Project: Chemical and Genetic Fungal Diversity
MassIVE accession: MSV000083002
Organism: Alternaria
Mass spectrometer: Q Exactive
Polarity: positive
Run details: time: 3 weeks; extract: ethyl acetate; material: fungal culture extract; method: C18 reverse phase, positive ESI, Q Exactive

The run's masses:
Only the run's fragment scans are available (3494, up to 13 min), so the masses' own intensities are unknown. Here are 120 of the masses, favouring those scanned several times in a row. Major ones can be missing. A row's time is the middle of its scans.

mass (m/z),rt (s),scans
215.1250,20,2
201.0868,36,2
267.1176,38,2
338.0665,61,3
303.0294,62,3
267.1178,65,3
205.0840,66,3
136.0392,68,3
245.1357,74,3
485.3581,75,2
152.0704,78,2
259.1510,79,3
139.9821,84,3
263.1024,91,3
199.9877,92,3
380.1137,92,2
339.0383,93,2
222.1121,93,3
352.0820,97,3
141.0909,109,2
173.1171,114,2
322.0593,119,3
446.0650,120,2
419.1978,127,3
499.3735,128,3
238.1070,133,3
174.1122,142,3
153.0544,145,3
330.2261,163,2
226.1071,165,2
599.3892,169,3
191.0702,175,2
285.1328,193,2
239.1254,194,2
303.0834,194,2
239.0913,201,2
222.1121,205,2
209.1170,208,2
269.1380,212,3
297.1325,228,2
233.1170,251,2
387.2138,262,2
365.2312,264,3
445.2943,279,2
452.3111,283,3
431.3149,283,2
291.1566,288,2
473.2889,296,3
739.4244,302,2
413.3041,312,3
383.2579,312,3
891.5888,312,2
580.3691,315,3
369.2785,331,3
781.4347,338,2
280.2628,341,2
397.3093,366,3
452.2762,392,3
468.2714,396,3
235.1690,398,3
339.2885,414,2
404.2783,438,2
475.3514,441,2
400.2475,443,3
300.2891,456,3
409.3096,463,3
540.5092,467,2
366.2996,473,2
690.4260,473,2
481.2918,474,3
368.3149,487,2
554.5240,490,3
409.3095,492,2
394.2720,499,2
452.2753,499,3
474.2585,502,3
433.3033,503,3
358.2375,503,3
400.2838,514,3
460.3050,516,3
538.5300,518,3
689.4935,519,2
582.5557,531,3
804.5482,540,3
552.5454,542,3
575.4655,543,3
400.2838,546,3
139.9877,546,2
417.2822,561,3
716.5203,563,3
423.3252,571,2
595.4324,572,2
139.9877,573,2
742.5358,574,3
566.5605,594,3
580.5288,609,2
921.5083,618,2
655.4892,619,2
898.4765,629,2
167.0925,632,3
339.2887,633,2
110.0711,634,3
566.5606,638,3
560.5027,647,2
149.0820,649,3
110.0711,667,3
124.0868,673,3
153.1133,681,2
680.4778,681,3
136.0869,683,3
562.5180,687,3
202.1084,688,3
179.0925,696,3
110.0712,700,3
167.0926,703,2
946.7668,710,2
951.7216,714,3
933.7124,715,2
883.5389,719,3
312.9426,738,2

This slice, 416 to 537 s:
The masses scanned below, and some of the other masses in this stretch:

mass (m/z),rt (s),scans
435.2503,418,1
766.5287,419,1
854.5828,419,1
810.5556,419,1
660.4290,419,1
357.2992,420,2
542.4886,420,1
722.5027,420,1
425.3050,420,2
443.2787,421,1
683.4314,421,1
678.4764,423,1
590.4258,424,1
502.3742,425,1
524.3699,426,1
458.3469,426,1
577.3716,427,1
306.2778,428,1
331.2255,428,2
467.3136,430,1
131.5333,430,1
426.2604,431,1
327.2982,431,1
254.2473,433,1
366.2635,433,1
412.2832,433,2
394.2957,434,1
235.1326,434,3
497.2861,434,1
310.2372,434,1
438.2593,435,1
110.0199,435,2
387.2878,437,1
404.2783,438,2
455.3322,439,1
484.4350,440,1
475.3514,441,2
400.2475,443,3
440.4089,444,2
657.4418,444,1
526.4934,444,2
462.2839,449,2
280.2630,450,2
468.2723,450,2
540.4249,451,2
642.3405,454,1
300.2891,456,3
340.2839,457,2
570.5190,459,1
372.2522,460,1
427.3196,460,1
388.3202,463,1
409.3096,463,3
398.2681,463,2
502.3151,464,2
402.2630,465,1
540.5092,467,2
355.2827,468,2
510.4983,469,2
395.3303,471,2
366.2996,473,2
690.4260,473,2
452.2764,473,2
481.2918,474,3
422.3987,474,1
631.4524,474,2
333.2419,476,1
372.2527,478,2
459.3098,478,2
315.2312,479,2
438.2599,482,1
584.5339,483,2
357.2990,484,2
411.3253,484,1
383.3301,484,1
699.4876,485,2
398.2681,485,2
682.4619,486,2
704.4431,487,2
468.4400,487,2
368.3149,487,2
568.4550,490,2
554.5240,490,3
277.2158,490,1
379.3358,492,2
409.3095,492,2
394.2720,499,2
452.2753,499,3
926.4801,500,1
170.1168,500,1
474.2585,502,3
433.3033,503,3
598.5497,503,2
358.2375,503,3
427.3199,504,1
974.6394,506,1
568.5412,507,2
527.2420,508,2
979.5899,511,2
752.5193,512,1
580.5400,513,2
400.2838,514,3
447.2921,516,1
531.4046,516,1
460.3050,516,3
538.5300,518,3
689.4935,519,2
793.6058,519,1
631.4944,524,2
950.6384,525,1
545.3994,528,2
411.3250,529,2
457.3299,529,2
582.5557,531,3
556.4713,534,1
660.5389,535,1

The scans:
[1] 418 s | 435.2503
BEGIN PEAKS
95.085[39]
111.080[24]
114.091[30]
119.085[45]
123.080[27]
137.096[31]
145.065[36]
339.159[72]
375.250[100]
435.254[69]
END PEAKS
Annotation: The ion is C28H35O4+. (p = 0.97).
Peaks: 95.085 C7H11+; 111.080 C7H11O+; 119.085 C9H11+; 123.080 C8H11O+; 137.096 C9H13O+; 145.065 C10H9O+; 339.159 C21H23O4+ (C7H12 lost); 435.254 C28H35O4+ precursor

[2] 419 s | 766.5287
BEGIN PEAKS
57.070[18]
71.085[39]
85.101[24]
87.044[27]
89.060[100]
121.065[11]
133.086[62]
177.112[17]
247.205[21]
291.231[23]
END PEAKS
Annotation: [M+NH4]+ of C39H72O13; a weak lead is CCCCCCCCCc1ccc(OCCOCCOCCOCCOCCOCCOCCOCCOCCOCCOCCOCCO)cc1 or something close to it. (p = 0.52).
Peaks: 57.070 C4H9+; 71.085 C5H11+; 85.101 C6H13+; 87.044 C4H7O2+; 89.060 C4H9O2+; 121.065 C8H9O+; 133.086 C6H13O3+; 177.112 C8H17O4+; 247.205 C17H27O+; 291.231 C19H31O2+
Structure candidates for C39H72O13 [M+NH4]+, most likely first: CCCCCCCCCc1ccc(OCCOCCOCCOCCOCCOCCOCCOCCOCCOCCOCCOCCO)cc1, p=0.33; CCCCCCC(C)(C)c1ccc(OCCOCCOCCOCCOCCOCCOCCOCCOCCOCCOCCOCCO)cc1, p=0.04; not listed, p=0.63

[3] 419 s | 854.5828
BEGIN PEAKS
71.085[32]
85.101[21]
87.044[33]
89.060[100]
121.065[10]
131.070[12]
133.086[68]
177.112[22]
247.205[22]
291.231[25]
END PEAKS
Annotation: [M+NH4]+ of C43H80O15; a weak lead is CCCCCCCCCc1ccc(OCCOCCOCCOCCOCCOCCOCCOCCOCCOCCOCCOCCOCCOCCO)cc1 or something close to it. (p = 0.52). Class: Phenol ethers.
Peaks: 71.085 C5H11+; 85.101 C6H13+; 87.044 C4H7O2+; 89.060 C4H9O2+; 121.065 C8H9O+; 131.070 C6H11O3+; 133.086 C6H13O3+; 177.112 C8H17O4+; 247.205 C17H27O+; 291.231 C19H31O2+
Structure candidates for C43H80O15 [M+NH4]+, most likely first: CCCCCCCCCc1ccc(OCCOCCOCCOCCOCCOCCOCCOCCOCCOCCOCCOCCOCCOCCO)cc1, p=0.33; CCC(C)CCC(CC)c1ccc(OCCOCCOCCOCCOCCOCCOCCOCCOCCOCCOCCOCCOCCOCCO)cc1, p=0.06; CCCCCCC(C)(C)c1ccc(OCCOCCOCCOCCOCCOCCOCCOCCOCCOCCOCCOCCOCCOCCO)cc1, p=0.04; not listed, p=0.57

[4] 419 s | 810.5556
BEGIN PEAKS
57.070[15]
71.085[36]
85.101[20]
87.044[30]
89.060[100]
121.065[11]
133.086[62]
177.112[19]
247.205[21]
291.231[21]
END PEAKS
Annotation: [M+NH4]+ of C41H76O14; a weak lead is CCCCCCCCCc1ccc(OCCOCCOCCOCCOCCOCCOCCOCCOCCOCCOCCOCCOCCO)cc1 or something close to it. (p = 0.52).
Peaks: 57.070 C4H9+; 71.085 C5H11+; 85.101 C6H13+; 87.044 C4H7O2+; 89.060 C4H9O2+; 121.065 C8H9O+; 133.086 C6H13O3+; 177.112 C8H17O4+; 247.205 C17H27O+; 291.231 C19H31O2+
Structure candidates for C41H76O14 [M+NH4]+, most likely first: CCCCCCCCCc1ccc(OCCOCCOCCOCCOCCOCCOCCOCCOCCOCCOCCOCCOCCO)cc1, p=0.23; CCCCCCC(C)(C)c1ccc(OCCOCCOCCOCCOCCOCCOCCOCCOCCOCCOCCOCCOCCO)cc1, p=0.05; CCC(C)CCC(CC)c1ccc(OCCOCCOCCOCCOCCOCCOCCOCCOCCOCCOCCOCCOCCO)cc1, p=0.05; CCCCCC(C)(CC)c1ccc(OCCOCCOCCOCCOCCOCCOCCOCCOCCOCCOCCOCCOCCO)cc1, p=0.03; not listed, p=0.64

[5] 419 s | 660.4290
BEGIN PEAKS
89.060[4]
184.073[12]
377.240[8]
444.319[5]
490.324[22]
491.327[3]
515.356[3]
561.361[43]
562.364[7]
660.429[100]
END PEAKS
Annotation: [M+Na]+ of C33H59N5O7; a weak lead is Isariin, CCCCCCCCCC1CC(=O)NCC(=O)NC(C(C)C)C(=O)NC(CC(C)C)C(=O)NC(C)C(=O)NC(C(C)C)C(=O)O1 or something close to it. (p = 0.52). Class: Peptidomimetics.
Peaks: 515.356 C27H48N4NaO4+; 561.361 C28H50N4NaO6+ (C5H9NO lost); 660.429 C33H59N5NaO7+ precursor
Structure candidates for C33H59N5O7 [M+Na]+, most likely first: Isariin, CCCCCCCCCC1CC(=O)NCC(=O)NC(C(C)C)C(=O)NC(CC(C)C)C(=O)NC(C)C(=O)NC(C(C)C)C(=O)O1, p=0.16; CCCCCCCC(C)C1CC(=O)NCC(=O)NC(C(C)C)C(=O)NC(CC(C)C)C(=O)NC(C)C(=O)NC(C(C)C)C(=O)O1 (in silico), p=0.05; CCCCCCCCCC1CC(=O)NCC(=O)NC(C(C)C)C(=O)NC(C(C)CC)C(=O)NC(C)C(=O)NC(C(C)C)C(=O)O1, p=0.03; not listed, p=0.76

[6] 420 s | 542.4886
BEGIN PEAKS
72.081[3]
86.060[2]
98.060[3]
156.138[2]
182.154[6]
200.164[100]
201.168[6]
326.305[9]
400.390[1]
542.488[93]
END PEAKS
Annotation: Best ion formula, uncertain: C31H64N3O4+. (p = 0.58).
Peaks: 182.154 C11H20NO+; 200.164 C11H22NO2+; 326.305 C20H40NO2+; 542.488 C31H64N3O4+ precursor

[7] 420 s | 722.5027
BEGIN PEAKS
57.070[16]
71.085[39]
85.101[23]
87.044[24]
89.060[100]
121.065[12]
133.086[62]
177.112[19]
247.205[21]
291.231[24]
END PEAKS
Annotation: [M+NH4]+ of C37H68O12; a weak lead is CCCCCCCCCc1ccc(OCCOCCOCCOCCOCCOCCOCCOCCOCCOCCOCCO)cc1 or something close to it. (p = 0.53). Class: Phenol ethers.
Peaks: 57.070 C4H9+; 71.085 C5H11+; 85.101 C6H13+; 87.044 C4H7O2+; 89.060 C4H9O2+; 121.065 C8H9O+; 133.086 C6H13O3+; 177.112 C8H17O4+; 247.205 C17H27O+; 291.231 C19H31O2+
Structure candidates for C37H68O12 [M+NH4]+, most likely first: CCCCCCCCCc1ccc(OCCOCCOCCOCCOCCOCCOCCOCCOCCOCCOCCO)cc1, p=0.37; CCCCCCC(C)(C)c1ccc(OCCOCCOCCOCCOCCOCCOCCOCCOCCOCCOCCO)cc1, p=0.11; CCC(C)CCC(CC)c1ccc(OCCOCCOCCOCCOCCOCCOCCOCCOCCOCCOCCO)cc1, p=0.06; not listed, p=0.46

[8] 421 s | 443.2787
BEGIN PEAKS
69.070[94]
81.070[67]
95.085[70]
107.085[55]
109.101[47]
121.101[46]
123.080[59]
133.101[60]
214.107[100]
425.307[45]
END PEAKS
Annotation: The ion is C27H39O5+. (p = 0.94). Class: Prenol lipids.
Peaks: 69.070 C5H9+; 81.070 C6H9+; 95.085 C7H11+; 107.085 C8H11+; 109.101 C8H13+; 123.080 C8H11O+; 133.101 C10H13+

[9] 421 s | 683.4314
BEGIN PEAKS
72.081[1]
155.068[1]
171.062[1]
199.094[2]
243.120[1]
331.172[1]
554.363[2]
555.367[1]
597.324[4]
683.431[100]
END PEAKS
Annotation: [M+Na]+ of C35H64O11; a weak lead is CCCCCCCCCc1ccc(OCCOCCOCCOCCOCCOCCOCCOCCOCCOCCO)cc1 or something close to it. Another ion of the same compound would help confirm this. (p = 0.51).
Peaks: 155.068 C6H12NaO3+; 171.062 C6H12NaO4+; 199.094 C8H16NaO4+; 243.120 C10H20NaO5+; 331.172 C14H28NaO7+; 597.324 C29H50NaO11+ (C6H14 lost); 683.431 C35H64NaO11+ precursor

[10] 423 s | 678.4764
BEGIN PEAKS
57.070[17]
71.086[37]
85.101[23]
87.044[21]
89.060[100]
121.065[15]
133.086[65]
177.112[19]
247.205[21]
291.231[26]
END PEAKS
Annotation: Comes out with scan 9, and together they fit one molecule, C35H64O11, as [M+Na]+ there and [M+NH4]+ here. [M+NH4]+ of C35H64O11; a weak lead is CCCCCCCCCc1ccc(OCCOCCOCCOCCOCCOCCOCCOCCOCCOCCO)cc1 or something close to it. (p = 0.52). Class: Phenol ethers.
Peaks: 57.070 C4H9+; 71.086 C5H11+; 85.101 C6H13+; 87.044 C4H7O2+; 89.060 C4H9O2+; 121.065 C8H9O+; 133.086 C6H13O3+; 177.112 C8H17O4+; 247.205 C17H27O+; 291.231 C19H31O2+
Structure candidates for C35H64O11 [M+NH4]+, most likely first: CCCCCCCCCc1ccc(OCCOCCOCCOCCOCCOCCOCCOCCOCCOCCO)cc1, p=0.18; CCCCCCC(C)(C)c1ccc(OCCOCCOCCOCCOCCOCCOCCOCCOCCOCCO)cc1, p=0.14; CC(C)CC(C)CC(C)c1ccc(OCCOCCOCCOCCOCCOCCOCCOCCOCCOCCO)cc1, p=0.06; not listed, p=0.62

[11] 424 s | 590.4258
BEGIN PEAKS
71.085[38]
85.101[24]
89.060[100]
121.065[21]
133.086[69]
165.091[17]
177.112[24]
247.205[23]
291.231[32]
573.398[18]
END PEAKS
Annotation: [M+NH4]+ of C31H56O9; a weak lead is CCCCCCCCCc1ccc(OCCOCCOCCOCCOCCOCCOCCOCCO)cc1 or something close to it. (p = 0.52). Class: Phenol ethers.
Peaks: 71.085 C5H11+; 85.101 C6H13+; 121.065 C8H9O+; 165.091 C10H13O2+; 247.205 C17H27O+; 291.231 C19H31O2+; 573.398 C31H57O9+ (NH3 lost)
Structure candidates for C31H56O9 [M+NH4]+, most likely first: CCCCCCCCCc1ccc(OCCOCCOCCOCCOCCOCCOCCOCCO)cc1, p=0.30; CCCCCCC(C)(C)c1ccc(OCCOCCOCCOCCOCCOCCOCCOCCO)cc1, p=0.20; not listed, p=0.50

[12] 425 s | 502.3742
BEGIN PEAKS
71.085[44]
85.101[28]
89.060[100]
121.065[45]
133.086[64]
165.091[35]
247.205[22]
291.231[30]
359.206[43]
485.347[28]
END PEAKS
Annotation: Likely formula C27H48O7 ([M+NH4]+, ion C27H52NO7+). (p = 0.97). Class: Benzene and substituted derivatives.
Peaks: 71.085 C5H11+; 85.101 C6H13+; 121.065 C8H9O+; 165.091 C10H13O2+; 247.205 C17H27O+; 359.206 C18H31O7+; 485.347 C27H49O7+ (NH3 lost)
Structure candidates for C27H48O7 [M+NH4]+, most likely first: CCCCCCC(C)(C)c1ccc(OCCOCCOCCOCCOCCOCCO)cc1, p=0.21; CCCCCCCCCc1ccc(OCCOCCOCCOCCOCCOCCO)cc1, p=0.14; not listed, p=0.65

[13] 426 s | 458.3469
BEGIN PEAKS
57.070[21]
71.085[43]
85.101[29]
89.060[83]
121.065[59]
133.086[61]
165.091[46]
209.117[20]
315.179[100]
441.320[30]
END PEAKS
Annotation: Likely formula C25H44O6 ([M+NH4]+, ion C25H48NO6+). (p = 0.98). Class: Benzene and substituted derivatives.
Peaks: 57.070 C4H9+; 71.085 C5H11+; 85.101 C6H13+; 121.065 C8H9O+; 165.091 C10H13O2+; 209.117 C12H17O3+; 315.179 C16H27O6+; 441.320 C25H45O6+ (NH3 lost)
Structure candidates for C25H44O6 [M+NH4]+, most likely first: CCCCCCC(C)(C)c1ccc(OCCOCCOCCOCCOCCO)cc1, p=0.28; CCCCCCCCCc1ccc(OCCOCCOCCOCCOCCO)cc1, p=0.14; not listed, p=0.58

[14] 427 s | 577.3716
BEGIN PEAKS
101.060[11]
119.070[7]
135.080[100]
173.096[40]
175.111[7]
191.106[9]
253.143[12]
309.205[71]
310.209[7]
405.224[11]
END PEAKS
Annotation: Likely formula C33H52O8 ([M+H]+, ion C33H53O8+). (p = 0.79).
Peaks: 101.060 C5H9O2+; 119.070 C5H11O3+; 135.080 C9H11O+; 173.096 C12H13O+; 175.111 C12H15O+; 191.106 C12H15O2+; 253.143 C14H21O4+; 309.205 C18H29O4+
Structure candidates for C33H52O8 [M+H]+, most likely first: CCCCOCCOCC(O)COc1ccc(C(C)(C)c2ccc(OCC(O)COCCOCCCC)cc2)cc1 (in silico), p=0.17; not listed, p=0.83

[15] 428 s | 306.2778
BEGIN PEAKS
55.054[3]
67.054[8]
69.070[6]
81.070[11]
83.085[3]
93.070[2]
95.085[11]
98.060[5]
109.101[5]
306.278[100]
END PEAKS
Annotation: Best ion formula, uncertain: C20H36NO+. (p = 0.80).
Peaks: 55.054 C4H7+; 67.054 C5H7+; 69.070 C5H9+; 81.070 C6H9+; 83.085 C6H11+; 93.070 C7H9+; 95.085 C7H11+; 98.060 C5H8NO+; 109.101 C8H13+; 306.278 C20H36NO+ precursor

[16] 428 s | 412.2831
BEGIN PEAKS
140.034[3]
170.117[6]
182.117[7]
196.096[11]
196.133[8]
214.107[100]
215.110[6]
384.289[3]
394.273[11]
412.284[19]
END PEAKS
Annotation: The ion is C26H38NO3+. Some main peaks are unassigned, so the spectrum may be mixed.

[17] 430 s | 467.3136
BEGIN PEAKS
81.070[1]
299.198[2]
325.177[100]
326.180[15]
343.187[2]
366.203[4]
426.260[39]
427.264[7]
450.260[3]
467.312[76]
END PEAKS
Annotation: Best ion formula, uncertain: C28H44NaO4+. (p = 0.64).
Peaks: 325.177 C19H26NaO3+; 467.312 C28H44NaO4+ precursor

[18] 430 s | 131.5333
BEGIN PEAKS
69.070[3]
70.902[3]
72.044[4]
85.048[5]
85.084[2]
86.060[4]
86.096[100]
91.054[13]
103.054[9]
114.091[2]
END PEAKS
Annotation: No annotation.

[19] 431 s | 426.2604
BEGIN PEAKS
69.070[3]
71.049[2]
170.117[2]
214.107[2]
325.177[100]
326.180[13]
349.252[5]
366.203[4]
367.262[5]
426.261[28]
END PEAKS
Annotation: Candidate ion formulas, none certain: C19H41NO7P+, score 0.76. The first would be C19H40NO7P as [M+H]+.

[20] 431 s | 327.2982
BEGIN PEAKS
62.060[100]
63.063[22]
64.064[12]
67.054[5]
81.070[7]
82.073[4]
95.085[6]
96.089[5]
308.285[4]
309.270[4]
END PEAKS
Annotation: Fragments with one fitting formula: 95.085 C7H11+, 81.070 C6H9+, 67.054 C5H7+, 62.060 C2H8NO+.

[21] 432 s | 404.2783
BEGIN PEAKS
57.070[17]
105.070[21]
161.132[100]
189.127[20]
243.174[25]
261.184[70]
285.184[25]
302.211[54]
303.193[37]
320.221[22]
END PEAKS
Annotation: Best ion formula, uncertain: C24H38NO4+. Another ion of the same compound would help confirm this. (p = 0.62).
Peaks: 57.070 C4H9+; 105.070 C8H9+; 161.132 C12H17+; 189.127 C13H17O+; 243.174 C17H23O+; 261.184 C17H25O2+; 285.184 C19H25O2+; 302.211 C19H28NO2+; 320.221 C19H30NO3+ (C5H8O lost)

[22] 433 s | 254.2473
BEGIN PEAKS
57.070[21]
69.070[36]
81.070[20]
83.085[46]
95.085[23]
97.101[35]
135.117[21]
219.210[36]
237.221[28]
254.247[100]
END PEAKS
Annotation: Likely formula C16H31NO ([M+H]+, ion C16H32NO+). (p = 0.75). Class: Fatty Acyls.
Peaks: 57.070 C4H9+; 69.070 C5H9+; 81.070 C6H9+; 83.085 C6H11+; 95.085 C7H11+; 97.101 C7H13+; 135.117 C10H15+; 219.210 C16H27+ (H2O + NH3 lost); 237.221 C16H29O+ (NH3 lost); 254.247 C16H32NO+ precursor

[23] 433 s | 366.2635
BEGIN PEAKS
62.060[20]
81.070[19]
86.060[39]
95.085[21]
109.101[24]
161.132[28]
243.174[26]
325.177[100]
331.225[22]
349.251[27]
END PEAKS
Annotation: Best ion formula, uncertain: C21H36NO4+. Another ion of the same compound would help confirm this. (p = 0.86).
Peaks: 81.070 C6H9+; 95.085 C7H11+; 109.101 C8H13+; 161.132 C12H17+; 331.225 C21H31O3+ (H2O + NH3 lost)

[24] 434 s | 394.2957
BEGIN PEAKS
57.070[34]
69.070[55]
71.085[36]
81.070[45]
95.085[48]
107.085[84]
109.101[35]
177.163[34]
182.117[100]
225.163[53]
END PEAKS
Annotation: Best ion formula, uncertain: C23H40NO4+. This scan alone may not settle the call. (p = 0.86).
Peaks: 57.070 C4H9+; 69.070 C5H9+; 71.085 C5H11+; 81.070 C6H9+; 95.085 C7H11+; 107.085 C8H11+; 109.101 C8H13+; 177.163 C13H21+; 182.117 C10H16NO2+

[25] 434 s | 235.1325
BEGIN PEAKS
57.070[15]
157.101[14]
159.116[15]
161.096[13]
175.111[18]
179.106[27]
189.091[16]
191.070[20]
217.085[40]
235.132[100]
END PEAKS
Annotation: Likely formula C14H18O3 ([M+H]+, ion C14H19O3+). (p = 0.87). Class: Pyrans.
Peaks: 57.070 C4H9+; 157.101 C12H13+ (C2H6O3 lost); 159.116 C12H15+ (C2H4O3 lost); 161.096 C11H13O+ (C3H6O2 lost); 175.111 C12H15O+ (C2H4O2 lost); 179.106 C11H15O2+ (C3H4O lost); 189.091 C12H13O2+ (C2H6O lost); 191.070 C11H11O3+ (C3H8 lost); 235.132 C14H19O3+ precursor
Structure candidates for C14H18O3 [M+H]+, most likely first: Phomenin B, CC=C(C)C=C(C)c1cc(OC)c(C)c(=O)o1, p=0.28; CC=C(C)C=C(C)c1oc(=O)cc(OC)c1C, p=0.14; CCC=C(C)C=Cc1cc(OC)c(C)c(=O)o1, p=0.04; not listed, p=0.54

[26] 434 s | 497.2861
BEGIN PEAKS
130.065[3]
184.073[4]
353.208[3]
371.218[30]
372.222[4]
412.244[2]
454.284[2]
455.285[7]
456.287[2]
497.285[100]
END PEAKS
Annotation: Likely formula C28H42O6 ([M+Na]+, ion C28H42NaO6+). This scan alone may not settle the call. (p = 0.90).
Peaks: 353.208 C21H30NaO3+; 371.218 C21H32NaO4+; 497.285 C28H42NaO6+ precursor

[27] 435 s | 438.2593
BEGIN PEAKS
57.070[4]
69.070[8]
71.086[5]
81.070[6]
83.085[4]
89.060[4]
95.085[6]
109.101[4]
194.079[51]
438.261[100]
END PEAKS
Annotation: Candidate ion formulas, none certain: C20H41NO7P+, score 0.08. Fragments with one fitting formula: 109.101 C8H13+, 95.085 C7H11+, 89.060 C4H9O2+, 83.085 C6H11+, 81.070 C6H9+, 71.086 C5H11+, 69.070 C5H9+, 57.070 C4H9+.

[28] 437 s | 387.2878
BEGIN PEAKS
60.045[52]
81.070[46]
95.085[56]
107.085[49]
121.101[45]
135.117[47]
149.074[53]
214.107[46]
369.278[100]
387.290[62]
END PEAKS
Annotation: Likely formula C25H38O3 ([M+H]+, ion C25H39O3+). (p = 0.84).
Peaks: 81.070 C6H9+; 95.085 C7H11+; 107.085 C8H11+; 135.117 C10H15+; 369.278 C25H37O2+ (H2O lost); 387.290 C25H39O3+ precursor
Structure candidates for C25H38O3 [M+H]+, most likely first: C=C1CCC2C(=C)C(O)CC3C(C(C)CCC=C(C)C(=O)O)CCC3(C)CC12, p=0.05; CC(=CCCC(C)C1CCC2(C)CC3=C(CO)CCC3C(C)=CCC12)C(=O)O, p=0.03; CC1=CCC2(C)CCC(C(C)CCC=C(C)C(=O)O)C2=CCC2(C)OC2CC1, p=0.03; not listed, p=0.89

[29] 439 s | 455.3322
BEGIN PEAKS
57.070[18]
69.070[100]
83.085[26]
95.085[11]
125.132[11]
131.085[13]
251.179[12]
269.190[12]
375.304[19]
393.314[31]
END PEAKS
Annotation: Fragments with one fitting formula: 131.085 C10H11+, 125.132 C9H17+, 95.085 C7H11+, 83.085 C6H11+, 69.070 C5H9+, 57.070 C4H9+.

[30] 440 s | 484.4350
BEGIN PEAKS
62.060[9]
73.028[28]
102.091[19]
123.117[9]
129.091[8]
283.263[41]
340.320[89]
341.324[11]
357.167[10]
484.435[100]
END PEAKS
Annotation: Best ion formula, uncertain: C29H58NO4+. (p = 0.88).
Peaks: 62.060 C2H8NO+; 73.028 C3H5O2+; 102.091 C5H12NO+; 123.117 C9H15+; 129.091 C7H13O2+; 283.263 C18H35O2+; 340.320 C21H42NO2+; 484.435 C29H58NO4+ precursor

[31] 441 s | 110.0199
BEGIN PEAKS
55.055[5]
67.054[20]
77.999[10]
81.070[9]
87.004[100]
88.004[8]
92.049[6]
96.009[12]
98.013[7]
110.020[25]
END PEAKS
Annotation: Reads as inorganic or metal-containing ion. This scan alone may not settle the call. (p = 0.89)

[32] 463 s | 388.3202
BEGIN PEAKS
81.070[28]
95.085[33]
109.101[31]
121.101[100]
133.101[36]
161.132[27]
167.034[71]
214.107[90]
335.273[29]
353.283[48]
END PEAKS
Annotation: Likely formula C25H38O2 ([M+NH4]+, ion C25H42NO2+). (p = 0.97).
Peaks: 81.070 C6H9+; 95.085 C7H11+; 109.101 C8H13+; 133.101 C10H13+; 161.132 C12H17+; 335.273 C25H35+ (2 H2O + NH3 lost); 353.283 C25H37O+ (H2O + NH3 lost)

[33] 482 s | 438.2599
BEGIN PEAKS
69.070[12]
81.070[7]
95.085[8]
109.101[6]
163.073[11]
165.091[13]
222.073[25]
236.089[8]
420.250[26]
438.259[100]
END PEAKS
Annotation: Likely formula C25H37NO4 ([M+Na]+, ion C25H37NNaO4+). (p = 0.92).
Peaks: 69.070 C5H9+; 81.070 C6H9+; 95.085 C7H11+; 109.101 C8H13+; 163.073 C8H12NaO2+; 165.091 C10H13O2+; 222.073 C9H13NNaO4+; 236.089 C10H15NNaO4+; 420.250 C25H35NNaO3+ (H2O lost); 438.259 C25H37NNaO4+ precursor

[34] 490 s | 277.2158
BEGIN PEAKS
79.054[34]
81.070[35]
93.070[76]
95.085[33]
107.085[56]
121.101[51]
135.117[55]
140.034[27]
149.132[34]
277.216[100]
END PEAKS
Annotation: Lipid FA 18:3;O (C18H30O3, [M+H-H2O]+), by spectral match. Only the carbons, unsaturation and extra oxygens of the chain are known. Class: fatty acid.
Peaks: 79.054 C6H7+; 81.070 C6H9+; 93.070 C7H9+; 95.085 C7H11+; 107.085 C8H11+; 135.117 C10H15+; 149.132 C11H17+; 277.216 C18H29O2+ precursor

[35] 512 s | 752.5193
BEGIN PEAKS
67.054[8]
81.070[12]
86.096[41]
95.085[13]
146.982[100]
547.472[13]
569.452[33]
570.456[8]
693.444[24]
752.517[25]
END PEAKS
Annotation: Likely formula C40H76NO8P ([M+Na]+, ion C40H76NNaO8P+). (p = 0.93). Class: Glycerophospholipids.
Peaks: 67.054 C5H7+; 81.070 C6H9+; 86.096 C5H12N+; 95.085 C7H11+; 146.982 C2H5NaO4P+; 547.472 C35H63O4+; 693.444 C37H67NaO8P+ (C3H9N lost); 752.517 C40H76NNaO8P+ precursor

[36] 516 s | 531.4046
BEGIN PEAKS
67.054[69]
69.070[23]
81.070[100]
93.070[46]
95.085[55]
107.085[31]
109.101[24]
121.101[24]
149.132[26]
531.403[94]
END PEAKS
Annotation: Candidate ion formulas, none certain: C34H51N4O+, score 0.19. Fragments with one fitting formula: 149.132 C11H17+, 109.101 C8H13+, 107.085 C8H11+, 95.085 C7H11+, 93.070 C7H9+, 81.070 C6H9+, 69.070 C5H9+, 67.054 C5H7+.

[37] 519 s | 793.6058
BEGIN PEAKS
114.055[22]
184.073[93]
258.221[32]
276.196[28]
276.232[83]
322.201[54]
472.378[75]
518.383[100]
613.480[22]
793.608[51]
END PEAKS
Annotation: Fragments with one fitting formula: 114.055 C5H8NO2+.

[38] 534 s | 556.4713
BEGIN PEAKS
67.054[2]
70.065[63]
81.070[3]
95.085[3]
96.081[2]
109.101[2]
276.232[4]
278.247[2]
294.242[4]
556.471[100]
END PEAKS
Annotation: Best ion formula, uncertain: C36H62NO3+. (p = 0.76).
Peaks: 70.065 C4H8N+; 81.070 C6H9+; 95.085 C7H11+; 276.232 C18H30NO+; 294.242 C18H32NO2+; 556.471 C36H62NO3+ precursor

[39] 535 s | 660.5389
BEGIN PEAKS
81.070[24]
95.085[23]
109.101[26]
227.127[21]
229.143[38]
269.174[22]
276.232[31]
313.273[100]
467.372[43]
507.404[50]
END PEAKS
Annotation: The ion is C37H74NO8+. (p = 0.99).
Peaks: 81.070 C6H9+; 95.085 C7H11+; 109.101 C8H13+; 227.127 C12H19O4+; 229.143 C12H21O4+; 269.174 C15H25O4+; 276.232 C18H30NO+; 313.273 C19H37O3+

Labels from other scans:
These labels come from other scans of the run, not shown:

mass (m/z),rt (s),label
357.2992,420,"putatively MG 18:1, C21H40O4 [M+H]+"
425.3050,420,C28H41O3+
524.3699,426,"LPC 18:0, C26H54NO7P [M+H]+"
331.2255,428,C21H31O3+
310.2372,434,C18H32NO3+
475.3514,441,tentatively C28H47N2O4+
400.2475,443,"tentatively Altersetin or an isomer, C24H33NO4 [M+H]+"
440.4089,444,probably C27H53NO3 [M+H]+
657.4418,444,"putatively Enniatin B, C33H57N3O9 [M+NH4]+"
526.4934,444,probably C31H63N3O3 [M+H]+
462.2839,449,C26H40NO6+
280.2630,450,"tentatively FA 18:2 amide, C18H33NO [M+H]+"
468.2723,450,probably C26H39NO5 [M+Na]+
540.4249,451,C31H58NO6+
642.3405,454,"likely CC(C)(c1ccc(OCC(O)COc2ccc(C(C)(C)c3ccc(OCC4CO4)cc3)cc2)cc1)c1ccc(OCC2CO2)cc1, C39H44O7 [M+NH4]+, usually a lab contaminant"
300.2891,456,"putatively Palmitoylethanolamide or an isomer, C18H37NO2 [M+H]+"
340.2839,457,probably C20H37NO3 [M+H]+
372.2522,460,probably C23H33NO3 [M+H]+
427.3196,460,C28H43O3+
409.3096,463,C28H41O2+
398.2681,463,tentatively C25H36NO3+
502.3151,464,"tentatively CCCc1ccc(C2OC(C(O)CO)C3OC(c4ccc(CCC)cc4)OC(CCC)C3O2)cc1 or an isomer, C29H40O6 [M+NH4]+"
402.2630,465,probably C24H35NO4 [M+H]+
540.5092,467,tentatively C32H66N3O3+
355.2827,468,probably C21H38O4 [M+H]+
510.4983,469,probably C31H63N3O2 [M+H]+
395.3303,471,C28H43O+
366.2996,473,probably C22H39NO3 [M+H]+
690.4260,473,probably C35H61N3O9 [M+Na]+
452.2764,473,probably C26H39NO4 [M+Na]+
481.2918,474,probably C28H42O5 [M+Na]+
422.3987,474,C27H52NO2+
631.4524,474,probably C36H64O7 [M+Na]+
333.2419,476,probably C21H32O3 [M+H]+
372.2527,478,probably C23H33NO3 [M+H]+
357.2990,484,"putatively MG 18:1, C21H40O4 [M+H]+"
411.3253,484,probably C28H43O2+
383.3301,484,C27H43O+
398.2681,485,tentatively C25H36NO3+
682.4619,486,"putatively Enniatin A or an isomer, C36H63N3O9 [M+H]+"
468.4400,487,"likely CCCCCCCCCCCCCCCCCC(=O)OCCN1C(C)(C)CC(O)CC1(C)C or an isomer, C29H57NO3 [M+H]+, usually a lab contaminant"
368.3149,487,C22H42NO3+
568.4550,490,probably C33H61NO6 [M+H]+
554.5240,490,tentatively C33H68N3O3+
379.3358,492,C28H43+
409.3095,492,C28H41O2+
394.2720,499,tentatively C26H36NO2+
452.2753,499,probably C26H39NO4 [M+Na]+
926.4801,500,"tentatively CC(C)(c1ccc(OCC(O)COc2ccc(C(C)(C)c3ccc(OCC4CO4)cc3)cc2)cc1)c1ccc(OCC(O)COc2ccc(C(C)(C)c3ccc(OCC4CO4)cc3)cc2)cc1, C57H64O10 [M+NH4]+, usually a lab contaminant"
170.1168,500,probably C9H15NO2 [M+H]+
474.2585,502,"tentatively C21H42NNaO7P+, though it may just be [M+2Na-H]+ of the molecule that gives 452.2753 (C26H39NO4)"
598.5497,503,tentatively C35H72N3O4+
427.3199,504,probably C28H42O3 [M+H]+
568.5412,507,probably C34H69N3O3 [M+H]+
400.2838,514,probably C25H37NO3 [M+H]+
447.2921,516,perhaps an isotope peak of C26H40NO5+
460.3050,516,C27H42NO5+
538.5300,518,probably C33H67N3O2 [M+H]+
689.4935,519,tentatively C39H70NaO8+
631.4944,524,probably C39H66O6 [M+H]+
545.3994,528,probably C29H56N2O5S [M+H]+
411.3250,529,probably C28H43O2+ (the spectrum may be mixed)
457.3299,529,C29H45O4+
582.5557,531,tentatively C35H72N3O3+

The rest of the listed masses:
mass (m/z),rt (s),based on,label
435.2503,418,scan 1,C28H35O4+
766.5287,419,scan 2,"tentatively CCCCCCCCCc1ccc(OCCOCCOCCOCCOCCOCCOCCOCCOCCOCCOCCOCCO)cc1 or an isomer, C39H72O13 [M+NH4]+, usually a lab contaminant"
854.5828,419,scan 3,"tentatively CCCCCCCCCc1ccc(OCCOCCOCCOCCOCCOCCOCCOCCOCCOCCOCCOCCOCCOCCO)cc1 or an isomer, C43H80O15 [M+NH4]+, usually a lab contaminant"
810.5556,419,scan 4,"tentatively CCCCCCCCCc1ccc(OCCOCCOCCOCCOCCOCCOCCOCCOCCOCCOCCOCCOCCO)cc1 or an isomer, C41H76O14 [M+NH4]+, usually a lab contaminant"
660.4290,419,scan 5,"tentatively Isariin or an isomer, C33H59N5O7 [M+Na]+"
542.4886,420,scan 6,tentatively C31H64N3O4+
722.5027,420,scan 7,"tentatively CCCCCCCCCc1ccc(OCCOCCOCCOCCOCCOCCOCCOCCOCCOCCOCCO)cc1 or an isomer, C37H68O12 [M+NH4]+, usually a lab contaminant"
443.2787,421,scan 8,C27H39O5+
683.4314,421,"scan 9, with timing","probably [M+Na]+ of the molecule that gives 678.4764 (C35H64O11), usually a lab contaminant"
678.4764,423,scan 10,"tentatively CCCCCCCCCc1ccc(OCCOCCOCCOCCOCCOCCOCCOCCOCCOCCO)cc1 or an isomer, C35H64O11 [M+NH4]+, usually a lab contaminant"
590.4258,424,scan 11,"tentatively CCCCCCCCCc1ccc(OCCOCCOCCOCCOCCOCCOCCOCCO)cc1 or an isomer, C31H56O9 [M+NH4]+, usually a lab contaminant"
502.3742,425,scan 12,probably C27H48O7 [M+NH4]+
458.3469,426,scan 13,probably C25H44O6 [M+NH4]+
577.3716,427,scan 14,probably C33H52O8 [M+H]+
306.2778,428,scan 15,tentatively C20H36NO+
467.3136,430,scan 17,tentatively C28H44NaO4+
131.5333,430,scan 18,unlabelled
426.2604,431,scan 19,unlabelled
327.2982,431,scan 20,unlabelled
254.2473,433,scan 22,probably C16H31NO [M+H]+
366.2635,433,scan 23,tentatively C21H36NO4+
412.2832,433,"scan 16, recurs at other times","probably C26H38NO3+ (the spectrum may be mixed) (perhaps background, or a peak's tail)"
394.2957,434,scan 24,tentatively C23H40NO4+
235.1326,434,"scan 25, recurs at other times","probably C14H18O3 [M+H]+ (perhaps background, or a peak's tail)"
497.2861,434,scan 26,probably C28H42O6 [M+Na]+
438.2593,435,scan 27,unlabelled
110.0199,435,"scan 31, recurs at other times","probably an inorganic or metal-containing ion (perhaps background, or a peak's tail)"
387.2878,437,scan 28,probably C25H38O3 [M+H]+
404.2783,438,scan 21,tentatively C24H38NO4+
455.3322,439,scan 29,unlabelled
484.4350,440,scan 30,tentatively C29H58NO4+
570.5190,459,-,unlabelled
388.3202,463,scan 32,probably C25H38O2 [M+NH4]+
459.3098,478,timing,probably [M+H]+ of the molecule that gives 481.2918 (C28H42O5)
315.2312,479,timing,probably [M+H-H2O]+ of the molecule that gives 333.2419 (C21H32O3)
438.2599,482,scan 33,probably C25H37NO4 [M+Na]+
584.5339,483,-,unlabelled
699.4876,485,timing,probably [M+NH4]+ of the molecule that gives 682.4619 (putatively Enniatin A or an isomer)
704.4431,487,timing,probably [M+Na]+ of the molecule that gives 682.4619 (putatively Enniatin A or an isomer)
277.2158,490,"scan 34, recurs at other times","putatively FA 18:3;O, C18H30O3 [M+H-H2O]+ (perhaps background, or a peak's tail)"
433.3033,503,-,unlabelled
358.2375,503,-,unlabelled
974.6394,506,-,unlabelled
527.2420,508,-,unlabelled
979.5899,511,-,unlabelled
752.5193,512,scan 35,probably C40H76NO8P [M+Na]+
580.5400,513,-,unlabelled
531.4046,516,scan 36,unlabelled
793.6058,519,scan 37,unlabelled
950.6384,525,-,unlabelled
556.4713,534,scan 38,tentatively C36H62NO3+
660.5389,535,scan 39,C37H74NO8+

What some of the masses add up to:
- At 423 s, 2 masses probably come from one molecule, tentatively CCCCCCCCCc1ccc(OCCOCCOCCOCCOCCOCCOCCOCCOCCOCCO)cc1 or an isomer (C35H64O11), usually a lab contaminant: 678.4764 [M+NH4]+ and 683.4314 [M+Na]+.
- At 474 s, 2 masses probably come from one molecule, C28H42O5: 481.2918 [M+Na]+ and 459.3098 [M+H]+.
- At 476 s, 2 masses probably come from one molecule, C21H32O3: 333.2419 [M+H]+ and 315.2312 [M+H-H2O]+.
- At 486 s, 3 masses probably come from one molecule, putatively Enniatin A or an isomer (C36H63N3O9): 682.4619 [M+H]+, 704.4431 [M+Na]+ and 699.4876 [M+NH4]+.